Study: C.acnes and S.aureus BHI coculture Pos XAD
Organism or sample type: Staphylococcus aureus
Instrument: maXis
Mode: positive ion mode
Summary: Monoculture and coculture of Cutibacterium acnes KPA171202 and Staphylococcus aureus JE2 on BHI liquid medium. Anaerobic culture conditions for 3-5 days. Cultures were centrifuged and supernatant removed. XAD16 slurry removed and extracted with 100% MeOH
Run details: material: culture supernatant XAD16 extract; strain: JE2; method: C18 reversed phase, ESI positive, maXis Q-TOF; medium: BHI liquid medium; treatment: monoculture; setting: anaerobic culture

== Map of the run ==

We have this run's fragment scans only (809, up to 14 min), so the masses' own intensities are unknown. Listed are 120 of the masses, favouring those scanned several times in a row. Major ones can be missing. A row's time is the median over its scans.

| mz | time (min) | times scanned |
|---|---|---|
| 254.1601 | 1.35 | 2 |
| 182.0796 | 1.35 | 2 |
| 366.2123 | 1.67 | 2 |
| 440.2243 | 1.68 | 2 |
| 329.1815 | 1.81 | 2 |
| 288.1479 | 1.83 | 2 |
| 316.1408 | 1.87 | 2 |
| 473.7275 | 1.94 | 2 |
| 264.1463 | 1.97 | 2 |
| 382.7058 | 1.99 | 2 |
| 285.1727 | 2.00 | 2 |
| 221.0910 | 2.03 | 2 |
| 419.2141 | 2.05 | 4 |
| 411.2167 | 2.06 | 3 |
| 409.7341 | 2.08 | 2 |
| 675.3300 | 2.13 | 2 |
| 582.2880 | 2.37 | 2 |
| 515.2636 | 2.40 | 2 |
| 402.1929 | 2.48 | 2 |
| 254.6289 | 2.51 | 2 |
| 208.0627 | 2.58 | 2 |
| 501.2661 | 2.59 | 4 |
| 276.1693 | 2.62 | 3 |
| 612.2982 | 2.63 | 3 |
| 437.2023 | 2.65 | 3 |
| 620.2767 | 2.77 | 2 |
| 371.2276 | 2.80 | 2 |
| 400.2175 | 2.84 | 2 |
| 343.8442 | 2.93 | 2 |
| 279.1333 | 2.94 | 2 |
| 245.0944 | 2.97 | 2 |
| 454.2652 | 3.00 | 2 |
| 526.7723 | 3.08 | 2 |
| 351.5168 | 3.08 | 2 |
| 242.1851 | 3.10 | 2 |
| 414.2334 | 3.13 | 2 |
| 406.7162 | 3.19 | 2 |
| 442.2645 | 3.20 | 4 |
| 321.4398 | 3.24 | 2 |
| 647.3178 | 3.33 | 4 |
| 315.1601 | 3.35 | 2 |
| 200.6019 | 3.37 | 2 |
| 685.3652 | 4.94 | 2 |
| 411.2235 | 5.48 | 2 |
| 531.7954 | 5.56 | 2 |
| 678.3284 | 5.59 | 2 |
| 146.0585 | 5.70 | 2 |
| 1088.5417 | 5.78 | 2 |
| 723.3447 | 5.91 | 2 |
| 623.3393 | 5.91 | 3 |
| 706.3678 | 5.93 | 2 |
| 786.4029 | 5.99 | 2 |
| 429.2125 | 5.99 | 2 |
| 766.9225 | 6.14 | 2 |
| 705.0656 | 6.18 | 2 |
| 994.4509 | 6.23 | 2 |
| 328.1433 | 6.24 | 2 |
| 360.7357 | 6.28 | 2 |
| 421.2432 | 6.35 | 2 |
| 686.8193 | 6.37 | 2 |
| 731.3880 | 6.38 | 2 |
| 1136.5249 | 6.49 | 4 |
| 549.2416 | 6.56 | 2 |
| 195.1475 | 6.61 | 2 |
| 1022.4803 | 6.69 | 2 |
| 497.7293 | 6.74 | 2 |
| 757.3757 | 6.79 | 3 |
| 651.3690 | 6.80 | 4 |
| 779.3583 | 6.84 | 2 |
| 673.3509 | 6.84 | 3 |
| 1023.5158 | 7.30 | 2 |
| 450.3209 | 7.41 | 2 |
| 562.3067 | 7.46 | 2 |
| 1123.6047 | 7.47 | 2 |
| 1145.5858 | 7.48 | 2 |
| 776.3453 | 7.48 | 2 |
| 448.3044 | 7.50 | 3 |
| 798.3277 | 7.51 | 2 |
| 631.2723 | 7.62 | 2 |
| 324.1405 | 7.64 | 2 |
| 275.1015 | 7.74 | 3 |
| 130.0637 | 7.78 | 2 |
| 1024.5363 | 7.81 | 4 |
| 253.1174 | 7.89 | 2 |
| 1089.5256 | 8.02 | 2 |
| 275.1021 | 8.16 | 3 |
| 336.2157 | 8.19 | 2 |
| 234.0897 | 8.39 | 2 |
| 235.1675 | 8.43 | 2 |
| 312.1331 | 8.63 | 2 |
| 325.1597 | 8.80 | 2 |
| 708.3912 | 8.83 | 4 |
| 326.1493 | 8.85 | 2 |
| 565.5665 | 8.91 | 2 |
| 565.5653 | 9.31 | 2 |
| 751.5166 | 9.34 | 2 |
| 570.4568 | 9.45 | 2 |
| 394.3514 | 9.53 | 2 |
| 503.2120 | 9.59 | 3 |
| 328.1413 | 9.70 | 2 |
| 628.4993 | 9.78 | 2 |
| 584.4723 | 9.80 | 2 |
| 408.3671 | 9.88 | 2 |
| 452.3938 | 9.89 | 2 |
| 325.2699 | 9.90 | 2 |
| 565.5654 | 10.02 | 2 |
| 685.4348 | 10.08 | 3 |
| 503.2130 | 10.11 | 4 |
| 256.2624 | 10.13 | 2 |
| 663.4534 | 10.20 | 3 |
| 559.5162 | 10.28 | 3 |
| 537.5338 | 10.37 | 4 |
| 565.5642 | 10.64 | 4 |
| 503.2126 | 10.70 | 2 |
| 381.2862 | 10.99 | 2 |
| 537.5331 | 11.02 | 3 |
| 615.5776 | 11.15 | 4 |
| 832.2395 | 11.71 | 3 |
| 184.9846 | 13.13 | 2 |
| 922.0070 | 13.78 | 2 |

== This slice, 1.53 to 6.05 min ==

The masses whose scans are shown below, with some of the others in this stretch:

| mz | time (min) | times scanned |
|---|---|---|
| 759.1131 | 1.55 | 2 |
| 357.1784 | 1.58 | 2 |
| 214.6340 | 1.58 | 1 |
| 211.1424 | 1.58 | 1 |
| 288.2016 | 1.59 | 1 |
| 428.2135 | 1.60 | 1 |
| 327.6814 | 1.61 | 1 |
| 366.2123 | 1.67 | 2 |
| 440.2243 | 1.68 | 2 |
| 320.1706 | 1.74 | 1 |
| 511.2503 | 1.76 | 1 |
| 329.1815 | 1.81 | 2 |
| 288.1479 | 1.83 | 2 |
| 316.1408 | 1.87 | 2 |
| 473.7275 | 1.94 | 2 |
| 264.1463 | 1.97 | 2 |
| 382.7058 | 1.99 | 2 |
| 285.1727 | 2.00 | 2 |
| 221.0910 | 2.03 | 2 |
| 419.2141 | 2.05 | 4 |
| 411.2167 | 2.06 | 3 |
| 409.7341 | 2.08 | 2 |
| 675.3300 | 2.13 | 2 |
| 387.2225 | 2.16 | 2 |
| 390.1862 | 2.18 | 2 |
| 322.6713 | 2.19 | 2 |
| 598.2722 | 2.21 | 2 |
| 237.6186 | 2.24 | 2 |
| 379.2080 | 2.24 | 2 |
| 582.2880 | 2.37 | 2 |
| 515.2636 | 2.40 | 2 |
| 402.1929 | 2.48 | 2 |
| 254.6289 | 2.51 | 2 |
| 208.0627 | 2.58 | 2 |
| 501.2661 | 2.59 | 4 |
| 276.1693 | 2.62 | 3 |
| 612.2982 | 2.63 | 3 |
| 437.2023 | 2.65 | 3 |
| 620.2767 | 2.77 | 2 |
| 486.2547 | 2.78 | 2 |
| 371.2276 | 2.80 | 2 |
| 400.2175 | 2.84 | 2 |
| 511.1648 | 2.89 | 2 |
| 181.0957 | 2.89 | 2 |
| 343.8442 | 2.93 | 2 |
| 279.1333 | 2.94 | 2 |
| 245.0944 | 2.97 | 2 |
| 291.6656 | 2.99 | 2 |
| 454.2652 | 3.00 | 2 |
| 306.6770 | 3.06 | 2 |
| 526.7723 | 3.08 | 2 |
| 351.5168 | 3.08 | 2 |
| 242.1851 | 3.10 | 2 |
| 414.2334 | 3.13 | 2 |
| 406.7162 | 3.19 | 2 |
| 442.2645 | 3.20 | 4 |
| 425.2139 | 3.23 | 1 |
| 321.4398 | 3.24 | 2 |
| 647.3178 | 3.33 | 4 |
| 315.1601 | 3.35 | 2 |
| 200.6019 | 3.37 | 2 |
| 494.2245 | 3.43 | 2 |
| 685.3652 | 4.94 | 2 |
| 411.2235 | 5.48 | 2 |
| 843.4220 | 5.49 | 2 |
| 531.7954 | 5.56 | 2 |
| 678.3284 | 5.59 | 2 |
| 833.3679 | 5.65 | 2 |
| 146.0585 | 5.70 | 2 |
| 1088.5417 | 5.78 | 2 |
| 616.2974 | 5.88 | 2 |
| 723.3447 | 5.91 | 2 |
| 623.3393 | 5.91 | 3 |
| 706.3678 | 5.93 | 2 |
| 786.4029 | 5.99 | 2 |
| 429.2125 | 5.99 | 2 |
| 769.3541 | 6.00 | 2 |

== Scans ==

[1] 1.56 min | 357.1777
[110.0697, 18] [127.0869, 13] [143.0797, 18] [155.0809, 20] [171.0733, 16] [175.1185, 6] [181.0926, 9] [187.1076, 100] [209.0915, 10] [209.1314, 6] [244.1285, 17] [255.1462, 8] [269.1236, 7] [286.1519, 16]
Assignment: Fragments with one fitting formula: 143.0797 C6H11N2O2+, 110.0697 C5H8N3+. Possible markers: 110.0697 (histidine immonium).

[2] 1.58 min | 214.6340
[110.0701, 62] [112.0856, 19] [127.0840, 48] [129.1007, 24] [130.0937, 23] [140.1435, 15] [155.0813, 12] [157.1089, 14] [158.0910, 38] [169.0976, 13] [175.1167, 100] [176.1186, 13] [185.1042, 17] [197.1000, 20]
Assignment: No annotation.

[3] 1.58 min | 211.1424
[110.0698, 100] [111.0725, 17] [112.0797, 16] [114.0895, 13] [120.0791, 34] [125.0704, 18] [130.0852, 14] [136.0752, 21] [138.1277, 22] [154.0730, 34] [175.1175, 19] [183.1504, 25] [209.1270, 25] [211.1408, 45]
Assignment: Tentative composition C11H19N2O2+. A better scan would help confirm this.

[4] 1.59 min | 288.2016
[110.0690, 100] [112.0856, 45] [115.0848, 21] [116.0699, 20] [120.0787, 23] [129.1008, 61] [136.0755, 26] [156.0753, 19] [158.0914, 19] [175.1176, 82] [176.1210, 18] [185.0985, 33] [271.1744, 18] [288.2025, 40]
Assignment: Ion C12H26N5O3+, likely [M+H]+ of C12H25N5O3; structure open. A better scan would help confirm this.
Peak assignments: 112.0856 C5H10N3+ (C7H16N2O3 lost); 115.0848 C5H11N2O+ (C7H15N3O2 lost); 116.0699 C5H10NO2+ (C7H16N4O lost); 129.1008 C6H13N2O+ (C6H13N3O2 lost); 136.0755 C8H10NO+; 156.0753 C6H10N3O2+ (C6H16N2O lost); 158.0914 C6H12N3O2+ (C6H14N2O lost); 175.1176 C6H15N4O2+ (C6H11NO lost); 271.1744 C12H23N4O3+ (NH3 lost); 288.2025 C12H26N5O3+ (precursor)

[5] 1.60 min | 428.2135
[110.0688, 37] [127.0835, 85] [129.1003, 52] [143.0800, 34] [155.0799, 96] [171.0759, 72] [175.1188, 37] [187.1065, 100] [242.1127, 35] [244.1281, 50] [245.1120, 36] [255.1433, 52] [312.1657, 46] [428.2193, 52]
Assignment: Fragments with one fitting formula: 143.0800 C6H11N2O2+. Candidate ion formulas, none certain: C18H30N5O7+, score 0.10.

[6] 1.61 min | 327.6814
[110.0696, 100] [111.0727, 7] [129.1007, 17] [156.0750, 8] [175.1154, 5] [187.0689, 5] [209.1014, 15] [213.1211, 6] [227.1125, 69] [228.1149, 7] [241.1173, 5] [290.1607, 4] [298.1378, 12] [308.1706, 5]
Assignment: Fragments with one fitting formula: 110.0696 C5H8N3+. Possible markers: 110.0696 (histidine immonium).

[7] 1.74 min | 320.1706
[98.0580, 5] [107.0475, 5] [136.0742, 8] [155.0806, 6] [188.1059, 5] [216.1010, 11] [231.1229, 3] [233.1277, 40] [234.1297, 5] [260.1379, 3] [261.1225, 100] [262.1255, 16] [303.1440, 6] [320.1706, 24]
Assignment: [M+H]+ of C15H21N5O3; a weak lead is N=C(N)NCCCC1NC(=O)C(Cc2ccc(O)cc2)NC1=O or something close to it.
Peak assignments: 107.0475 C7H7O+; 136.0742 C8H10NO+ (C7H12N4O2 lost); 155.0806 C7H11N2O2+ (C8H11N3O lost); 188.1059 C12H14NO+ (C3H8N4O2 lost); 216.1010 C13H14NO2+ (C2H8N4O lost); 233.1277 C13H17N2O2+ (C2H5N3O lost); 261.1225 C14H17N2O3+ (CH5N3 lost); 303.1440 C15H19N4O3+ (NH3 lost); 320.1706 C15H22N5O3+ (precursor)

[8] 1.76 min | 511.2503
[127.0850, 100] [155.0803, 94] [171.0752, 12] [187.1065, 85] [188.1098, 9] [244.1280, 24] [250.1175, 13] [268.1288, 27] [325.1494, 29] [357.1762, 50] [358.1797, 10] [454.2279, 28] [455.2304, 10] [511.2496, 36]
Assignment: [M+H]+ of C22H34N6O8; a weak lead is CC(NC(=O)C1CCCN1C(=O)CNC(=O)C1CC(O)CN1C(=O)C1CCCN1C(=O)CN)C(=O)O or something close to it.
Peak assignments: 127.0850 C6H11N2O+; 155.0803 C7H11N2O2+; 171.0752 C7H11N2O3+; 187.1065 C8H15N2O3+; 244.1280 C10H18N3O4+; 250.1175 C12H16N3O3+; 325.1494 C14H21N4O5+ (C8H14N2O3 lost); 454.2279 C20H32N5O7+ (C2H3NO lost); 511.2496 C22H35N6O8+ (precursor)

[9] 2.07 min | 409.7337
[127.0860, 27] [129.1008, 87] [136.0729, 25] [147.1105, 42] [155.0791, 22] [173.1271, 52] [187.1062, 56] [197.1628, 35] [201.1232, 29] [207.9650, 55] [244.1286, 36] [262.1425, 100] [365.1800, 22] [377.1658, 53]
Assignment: Fragments with one fitting formula: 127.0860 C6H11N2O+.

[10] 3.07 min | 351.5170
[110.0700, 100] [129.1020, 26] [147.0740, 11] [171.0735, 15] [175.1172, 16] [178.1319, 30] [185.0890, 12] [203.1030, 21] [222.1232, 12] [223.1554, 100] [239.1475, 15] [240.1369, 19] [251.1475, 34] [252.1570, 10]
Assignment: Fragments with one fitting formula: 129.1020 C6H13N2O+, 110.0700 C5H8N3+. Possible markers: 110.0700 (histidine immonium).

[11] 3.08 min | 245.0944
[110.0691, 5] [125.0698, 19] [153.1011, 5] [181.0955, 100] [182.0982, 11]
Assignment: [M+H]+ of C10H16N2O3S; a weak lead is Cyclo(L-Pro-OMet), C[S+]([O-])CCC1NC(=O)C2CCCN2C1=O or something close to it.
Peak assignments: 125.0698 C6H9N2O+ (C4H8O2S lost); 153.1011 C8H13N2O+ (C2H4O2S lost); 181.0955 C9H13N2O2+ (CH4OS lost)

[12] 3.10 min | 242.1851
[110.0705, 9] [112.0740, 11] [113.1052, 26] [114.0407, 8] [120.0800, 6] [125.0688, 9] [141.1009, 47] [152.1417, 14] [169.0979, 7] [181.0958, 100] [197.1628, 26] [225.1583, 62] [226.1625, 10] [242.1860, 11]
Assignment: Ion C12H24N3O2+, likely [M+H]+ of C12H23N3O2; structure open.
Peak assignments: 110.0705 C5H8N3+ (C7H16O2 lost); 112.0740 C6H10NO+ (C6H14N2O lost); 120.0800 C8H10N+; 141.1009 C7H13N2O+ (C5H11NO lost); 152.1417 C10H18N+ (C2H6N2O2 lost); 197.1628 C11H21N2O+ (CH3NO lost); 225.1583 C12H21N2O2+ (NH3 lost); 242.1860 C12H24N3O2+ (precursor)
Candidates for C12H23N3O2 [M+H]+, with the chance of each: 3-(4-aminobutyl)-6-(2-methylpropyl)piperazine-2,5-dione, CC(C)CC1NC(=O)C(CCCCN)NC1=O, p=25%; 3-(4-aminobutyl)-6-[(2S)-butan-2-yl]piperazine-2,5-dione, CCC(C)C1NC(=O)C(CCCCN)NC1=O (in silico), p=6%; something else, p=69%

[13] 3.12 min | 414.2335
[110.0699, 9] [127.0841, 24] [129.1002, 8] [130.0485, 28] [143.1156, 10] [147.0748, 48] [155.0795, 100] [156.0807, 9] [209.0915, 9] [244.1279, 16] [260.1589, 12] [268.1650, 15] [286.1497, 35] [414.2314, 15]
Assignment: [M+H]+ of C18H31N5O6; a weak lead is CC(C)CC(NC(=O)CNC(=O)C1CCCN1)C(=O)NC(CCC(N)=O)C(=O)O or something close to it.
Peak assignments: 110.0699 C5H8N3+; 130.0485 C5H8NO3+; 147.0748 C5H11N2O3+; 155.0795 C7H11N2O2+; 209.0915 C10H13N2O3+; 244.1279 C10H18N3O4+ (C8H14N2O2 lost); 260.1589 C11H22N3O4+ (C7H10N2O2 lost); 286.1497 C11H20N5O4+ (C7H12O2 lost); 414.2314 C18H32N5O6+ (precursor)
Candidates for C18H31N5O6 [M+H]+, with the chance of each: CC(C)CC(NC(=O)CNC(=O)C1CCCN1)C(=O)NC(CCC(N)=O)C(=O)O, p=19%; CCC(C)C(NC(=O)CNC(=O)C1CCCN1)C(=O)NC(CCC(N)=O)C(=O)O (in silico), p=5%; something else, p=76%

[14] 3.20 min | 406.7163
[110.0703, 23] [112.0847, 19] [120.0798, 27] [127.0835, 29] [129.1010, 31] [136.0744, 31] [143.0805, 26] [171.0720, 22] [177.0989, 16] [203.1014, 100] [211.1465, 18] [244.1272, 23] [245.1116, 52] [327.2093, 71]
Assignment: Fragments with one fitting formula: 143.0805 C6H11N2O2+, 120.0798 C8H10N+. Possible markers: 120.0798 (phenylalanine immonium).

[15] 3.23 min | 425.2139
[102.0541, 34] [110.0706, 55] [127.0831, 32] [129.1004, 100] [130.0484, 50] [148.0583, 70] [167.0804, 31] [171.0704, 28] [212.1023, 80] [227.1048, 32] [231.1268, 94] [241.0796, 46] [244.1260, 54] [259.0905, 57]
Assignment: Fragments with one fitting formula: 130.0484 C5H8NO3+, 102.0541 C4H8NO2+.

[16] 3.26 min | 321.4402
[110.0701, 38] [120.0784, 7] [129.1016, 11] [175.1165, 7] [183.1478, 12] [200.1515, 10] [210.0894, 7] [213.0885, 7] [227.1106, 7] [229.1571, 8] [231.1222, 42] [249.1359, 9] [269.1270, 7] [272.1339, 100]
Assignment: Fragments with one fitting formula: 110.0701 C5H8N3+. Possible markers: 110.0701 (histidine immonium).

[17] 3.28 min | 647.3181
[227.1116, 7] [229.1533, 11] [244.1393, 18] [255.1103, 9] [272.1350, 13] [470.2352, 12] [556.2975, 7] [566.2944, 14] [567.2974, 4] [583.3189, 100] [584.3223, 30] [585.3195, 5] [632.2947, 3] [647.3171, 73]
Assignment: Tentative composition C26H47N8O9S+.

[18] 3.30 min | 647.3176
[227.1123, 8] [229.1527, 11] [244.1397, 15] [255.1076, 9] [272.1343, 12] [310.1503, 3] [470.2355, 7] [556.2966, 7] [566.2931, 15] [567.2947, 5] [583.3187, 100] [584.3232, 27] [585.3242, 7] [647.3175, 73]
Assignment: Tentative composition C26H47N8O9S+.

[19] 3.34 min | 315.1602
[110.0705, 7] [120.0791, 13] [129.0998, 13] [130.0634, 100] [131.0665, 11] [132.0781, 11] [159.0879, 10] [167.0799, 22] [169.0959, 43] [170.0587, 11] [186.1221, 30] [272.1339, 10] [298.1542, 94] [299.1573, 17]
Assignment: Fragments with one fitting formula: 130.0634 C9H8N+, 120.0791 C8H10N+. Possible markers: 130.0634 (indole methylene).

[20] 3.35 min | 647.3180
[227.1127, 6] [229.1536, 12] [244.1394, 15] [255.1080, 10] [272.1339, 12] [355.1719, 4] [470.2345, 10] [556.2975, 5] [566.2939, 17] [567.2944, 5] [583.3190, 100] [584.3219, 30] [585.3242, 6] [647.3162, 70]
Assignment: Tentative composition C26H47N8O9S+.

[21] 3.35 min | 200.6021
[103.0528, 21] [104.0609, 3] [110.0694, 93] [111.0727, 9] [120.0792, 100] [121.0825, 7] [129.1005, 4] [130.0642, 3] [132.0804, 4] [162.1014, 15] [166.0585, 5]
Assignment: Unassigned.

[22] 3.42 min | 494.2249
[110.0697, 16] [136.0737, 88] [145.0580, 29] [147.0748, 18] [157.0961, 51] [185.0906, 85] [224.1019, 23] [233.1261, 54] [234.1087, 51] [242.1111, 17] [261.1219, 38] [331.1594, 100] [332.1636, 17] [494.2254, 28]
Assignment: [M+H]+ of C22H31N5O8; a weak lead is CC(NC(=O)CNC(=O)C(CO)NC(=O)C1CCCN1C(=O)C(N)Cc1ccc(O)cc1)C(=O)O or something close to it.
Peak assignments: 110.0697 C5H8N3+; 147.0748 C5H11N2O3+; 157.0961 C7H13N2O2+; 185.0906 C8H13N2O3+; 224.1019 C10H14N3O3+; 233.1261 C13H17N2O2+; 242.1111 C10H16N3O4+; 261.1219 C14H17N2O3+; 331.1594 C13H23N4O6+ (C9H9NO2 lost); 494.2254 C22H32N5O8+ (precursor)

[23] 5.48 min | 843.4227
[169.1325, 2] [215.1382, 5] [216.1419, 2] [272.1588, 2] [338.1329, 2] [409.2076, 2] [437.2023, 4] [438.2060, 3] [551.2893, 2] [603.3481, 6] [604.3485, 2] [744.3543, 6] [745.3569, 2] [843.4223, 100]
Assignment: Ion C38H60N8NaO12+, likely [M+Na]+ of C38H60N8O12; structure open. Another ion of the same compound would help confirm this.
Peak assignments: 169.1325 C9H17N2O+; 744.3543 C35H50N7O11+; 843.4223 C38H60N8NaO12+ (precursor)

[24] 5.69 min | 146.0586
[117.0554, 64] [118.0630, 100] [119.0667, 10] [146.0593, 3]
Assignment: Tentative composition C9H8NO+. A better scan would help confirm this.

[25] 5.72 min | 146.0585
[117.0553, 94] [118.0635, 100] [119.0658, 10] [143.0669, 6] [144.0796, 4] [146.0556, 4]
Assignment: Precursor loses CO to 118.0635. Fragments with one fitting formula: 118.0635 C8H8N+.

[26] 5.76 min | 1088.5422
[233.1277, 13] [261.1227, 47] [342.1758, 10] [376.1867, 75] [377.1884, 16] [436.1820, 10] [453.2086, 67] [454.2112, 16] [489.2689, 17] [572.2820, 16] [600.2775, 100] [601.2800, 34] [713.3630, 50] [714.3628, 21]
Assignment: Tentative composition C53H74N11O14+.
Peak assignments: 233.1277 C13H17N2O2+; 261.1227 C14H17N2O3+

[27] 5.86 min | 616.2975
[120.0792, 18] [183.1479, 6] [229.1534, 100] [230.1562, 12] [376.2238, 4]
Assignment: Ion C30H42N5O9+, likely [M+H]+ of C30H41N5O9; structure open.
Peak assignments: 120.0792 C8H10N+; 183.1479 C10H19N2O+; 229.1534 C11H21N2O3+
Candidates for C30H41N5O9 [M+H]+, with the chance of each: CCC(C)C(NC(=O)C1CCCN1C(=O)C(Cc1ccccc1)NC(=O)C(CCC(=O)O)NC(=O)C1CCC(=O)N1)C(=O)O (in silico), p=7%; CC(C)CC(NC(=O)C1CCCN1C(=O)C(Cc1ccccc1)NC(=O)C(CCC(=O)O)NC(=O)C1CCC(=O)N1)C(=O)O (in silico), p=4%; something else, p=89%

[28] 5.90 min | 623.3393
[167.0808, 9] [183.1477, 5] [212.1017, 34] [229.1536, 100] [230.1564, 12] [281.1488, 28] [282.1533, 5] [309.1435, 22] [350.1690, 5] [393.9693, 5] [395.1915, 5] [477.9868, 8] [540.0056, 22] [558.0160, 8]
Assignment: Tentative composition C29H47N6O9+.
Peak assignments: 167.0808 C8H11N2O2+; 183.1477 C10H19N2O+; 212.1017 C9H14N3O3+; 229.1536 C11H21N2O3+; 350.1690 C17H24N3O5+

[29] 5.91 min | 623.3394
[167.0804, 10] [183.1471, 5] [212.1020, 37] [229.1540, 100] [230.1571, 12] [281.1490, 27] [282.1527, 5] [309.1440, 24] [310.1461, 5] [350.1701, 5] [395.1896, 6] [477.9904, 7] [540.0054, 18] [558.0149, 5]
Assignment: Tentative composition C29H47N6O9+.
Peak assignments: 167.0804 C8H11N2O2+; 183.1471 C10H19N2O+; 212.1020 C9H14N3O3+; 229.1540 C11H21N2O3+; 395.1896 C18H27N4O6+

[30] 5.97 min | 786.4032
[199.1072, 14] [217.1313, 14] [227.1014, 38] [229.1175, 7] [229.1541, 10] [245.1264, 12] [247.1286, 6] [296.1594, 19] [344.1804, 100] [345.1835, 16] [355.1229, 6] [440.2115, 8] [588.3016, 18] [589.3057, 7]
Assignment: Ion C38H56N7O11+, likely [M+H]+ of C38H55N7O11; structure open.
Peak assignments: 199.1072 C9H15N2O3+; 217.1313 C13H17N2O+; 229.1541 C11H21N2O3+; 245.1264 C14H17N2O2+

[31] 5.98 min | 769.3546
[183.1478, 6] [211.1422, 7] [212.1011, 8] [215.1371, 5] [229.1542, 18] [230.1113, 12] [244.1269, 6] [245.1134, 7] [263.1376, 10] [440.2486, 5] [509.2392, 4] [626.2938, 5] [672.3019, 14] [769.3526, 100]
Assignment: Ion C39H50N6NaO9+, likely [M+Na]+ of C39H50N6O9; structure open. Another ion of the same compound would help confirm this.
Peak assignments: 183.1478 C10H19N2O+; 211.1422 C11H19N2O2+; 212.1011 C9H14N3O3+; 215.1371 C10H19N2O3+; 230.1113 C9H16N3O4+; 244.1269 C10H18N3O4+; 769.3526 C39H50N6NaO9+ (precursor)

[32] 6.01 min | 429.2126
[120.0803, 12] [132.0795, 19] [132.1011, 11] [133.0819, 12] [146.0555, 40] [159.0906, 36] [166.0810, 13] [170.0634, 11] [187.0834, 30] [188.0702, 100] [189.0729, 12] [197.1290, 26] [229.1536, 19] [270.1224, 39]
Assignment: Tentative composition C22H29N4O5+.
Peak assignments: 120.0803 C8H10N+; 132.0795 C9H10N+; 132.1011 C6H14NO2+; 146.0555 C4H8N3O3+; 159.0906 C10H11N2+; 166.0810 C4H12N3O4+; 188.0702 C11H10NO2+; 229.1536 C11H21N2O3+; 270.1224 C15H16N3O2+ (C7H13NO3 lost)

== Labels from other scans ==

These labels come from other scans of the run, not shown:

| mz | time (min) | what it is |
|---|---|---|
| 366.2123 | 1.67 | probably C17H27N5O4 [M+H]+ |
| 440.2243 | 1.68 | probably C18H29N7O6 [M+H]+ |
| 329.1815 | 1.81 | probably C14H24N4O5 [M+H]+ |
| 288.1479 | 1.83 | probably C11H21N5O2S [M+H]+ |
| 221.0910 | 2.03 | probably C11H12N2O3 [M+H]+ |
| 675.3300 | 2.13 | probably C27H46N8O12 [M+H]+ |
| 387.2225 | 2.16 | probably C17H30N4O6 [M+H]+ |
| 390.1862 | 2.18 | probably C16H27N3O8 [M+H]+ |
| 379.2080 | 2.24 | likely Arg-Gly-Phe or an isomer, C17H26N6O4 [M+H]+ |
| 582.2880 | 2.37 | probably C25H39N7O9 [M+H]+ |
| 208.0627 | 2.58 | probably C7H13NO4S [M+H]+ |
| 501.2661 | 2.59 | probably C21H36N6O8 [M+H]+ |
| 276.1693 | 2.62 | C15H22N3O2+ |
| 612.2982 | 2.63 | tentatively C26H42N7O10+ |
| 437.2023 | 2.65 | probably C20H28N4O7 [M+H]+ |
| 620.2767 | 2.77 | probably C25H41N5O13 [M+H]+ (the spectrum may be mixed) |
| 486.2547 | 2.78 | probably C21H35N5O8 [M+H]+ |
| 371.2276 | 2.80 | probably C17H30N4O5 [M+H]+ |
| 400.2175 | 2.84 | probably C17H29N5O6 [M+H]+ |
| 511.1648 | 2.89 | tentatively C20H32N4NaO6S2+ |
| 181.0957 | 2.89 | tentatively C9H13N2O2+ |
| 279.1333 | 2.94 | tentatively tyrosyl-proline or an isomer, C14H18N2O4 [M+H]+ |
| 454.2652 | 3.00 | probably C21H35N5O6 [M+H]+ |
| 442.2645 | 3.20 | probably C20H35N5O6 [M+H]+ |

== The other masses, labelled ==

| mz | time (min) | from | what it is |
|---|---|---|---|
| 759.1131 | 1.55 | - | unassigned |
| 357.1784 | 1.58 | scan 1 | unassigned |
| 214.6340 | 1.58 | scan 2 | unassigned |
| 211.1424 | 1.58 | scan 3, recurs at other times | tentatively C11H19N2O2+ (perhaps background, or a peak's tail) |
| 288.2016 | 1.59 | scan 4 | probably C12H25N5O3 [M+H]+ |
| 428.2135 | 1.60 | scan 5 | unassigned |
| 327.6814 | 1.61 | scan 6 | unassigned |
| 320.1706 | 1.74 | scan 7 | tentatively N=C(N)NCCCC1NC(=O)C(Cc2ccc(O)cc2)NC1=O or an isomer, C15H21N5O3 [M+H]+ |
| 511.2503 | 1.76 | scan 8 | tentatively CC(NC(=O)C1CCCN1C(=O)CNC(=O)C1CC(O)CN1C(=O)C1CCCN1C(=O)CN)C(=O)O or an isomer, C22H34N6O8 [M+H]+ |
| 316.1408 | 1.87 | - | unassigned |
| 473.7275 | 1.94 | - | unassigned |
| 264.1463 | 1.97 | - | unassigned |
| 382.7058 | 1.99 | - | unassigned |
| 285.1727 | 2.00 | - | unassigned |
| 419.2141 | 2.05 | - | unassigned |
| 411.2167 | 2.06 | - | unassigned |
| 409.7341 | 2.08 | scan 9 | unassigned |
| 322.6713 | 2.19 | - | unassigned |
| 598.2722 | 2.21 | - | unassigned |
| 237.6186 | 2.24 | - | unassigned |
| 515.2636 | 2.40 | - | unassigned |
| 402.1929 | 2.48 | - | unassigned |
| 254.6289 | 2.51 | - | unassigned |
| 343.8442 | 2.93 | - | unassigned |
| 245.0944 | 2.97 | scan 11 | tentatively Cyclo(L-Pro-OMet) or an isomer, C10H16N2O3S [M+H]+ |
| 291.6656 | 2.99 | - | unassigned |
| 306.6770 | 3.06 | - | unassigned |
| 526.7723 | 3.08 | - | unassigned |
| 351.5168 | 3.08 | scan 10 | unassigned |
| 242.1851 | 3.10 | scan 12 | probably C12H23N3O2 [M+H]+ |
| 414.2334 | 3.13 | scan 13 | tentatively CC(C)CC(NC(=O)CNC(=O)C1CCCN1)C(=O)NC(CCC(N)=O)C(=O)O or an isomer, C18H31N5O6 [M+H]+ |
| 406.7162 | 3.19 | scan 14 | unassigned |
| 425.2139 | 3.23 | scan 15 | unassigned |
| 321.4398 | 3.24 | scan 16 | unassigned |
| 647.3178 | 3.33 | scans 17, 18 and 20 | tentatively C26H47N8O9S+ |
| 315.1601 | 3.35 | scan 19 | unassigned |
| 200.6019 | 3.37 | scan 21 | unassigned |
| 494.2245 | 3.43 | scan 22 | tentatively CC(NC(=O)CNC(=O)C(CO)NC(=O)C1CCCN1C(=O)C(N)Cc1ccc(O)cc1)C(=O)O or an isomer, C22H31N5O8 [M+H]+ |
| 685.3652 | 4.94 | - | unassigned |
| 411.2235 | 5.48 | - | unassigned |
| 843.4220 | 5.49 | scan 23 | probably C38H60N8O12 [M+Na]+ |
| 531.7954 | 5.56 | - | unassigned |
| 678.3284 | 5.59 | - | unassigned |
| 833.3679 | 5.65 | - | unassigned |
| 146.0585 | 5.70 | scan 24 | tentatively C9H8NO+ |
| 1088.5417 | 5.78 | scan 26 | tentatively C53H74N11O14+ |
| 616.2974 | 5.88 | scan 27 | probably C30H41N5O9 [M+H]+ |
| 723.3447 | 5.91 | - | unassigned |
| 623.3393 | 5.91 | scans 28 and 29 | tentatively C29H47N6O9+ |
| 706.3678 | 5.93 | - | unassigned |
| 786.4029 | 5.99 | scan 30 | probably C38H55N7O11 [M+H]+ |
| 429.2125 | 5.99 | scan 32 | tentatively C22H29N4O5+ |
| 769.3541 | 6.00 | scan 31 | probably C39H50N6O9 [M+Na]+ |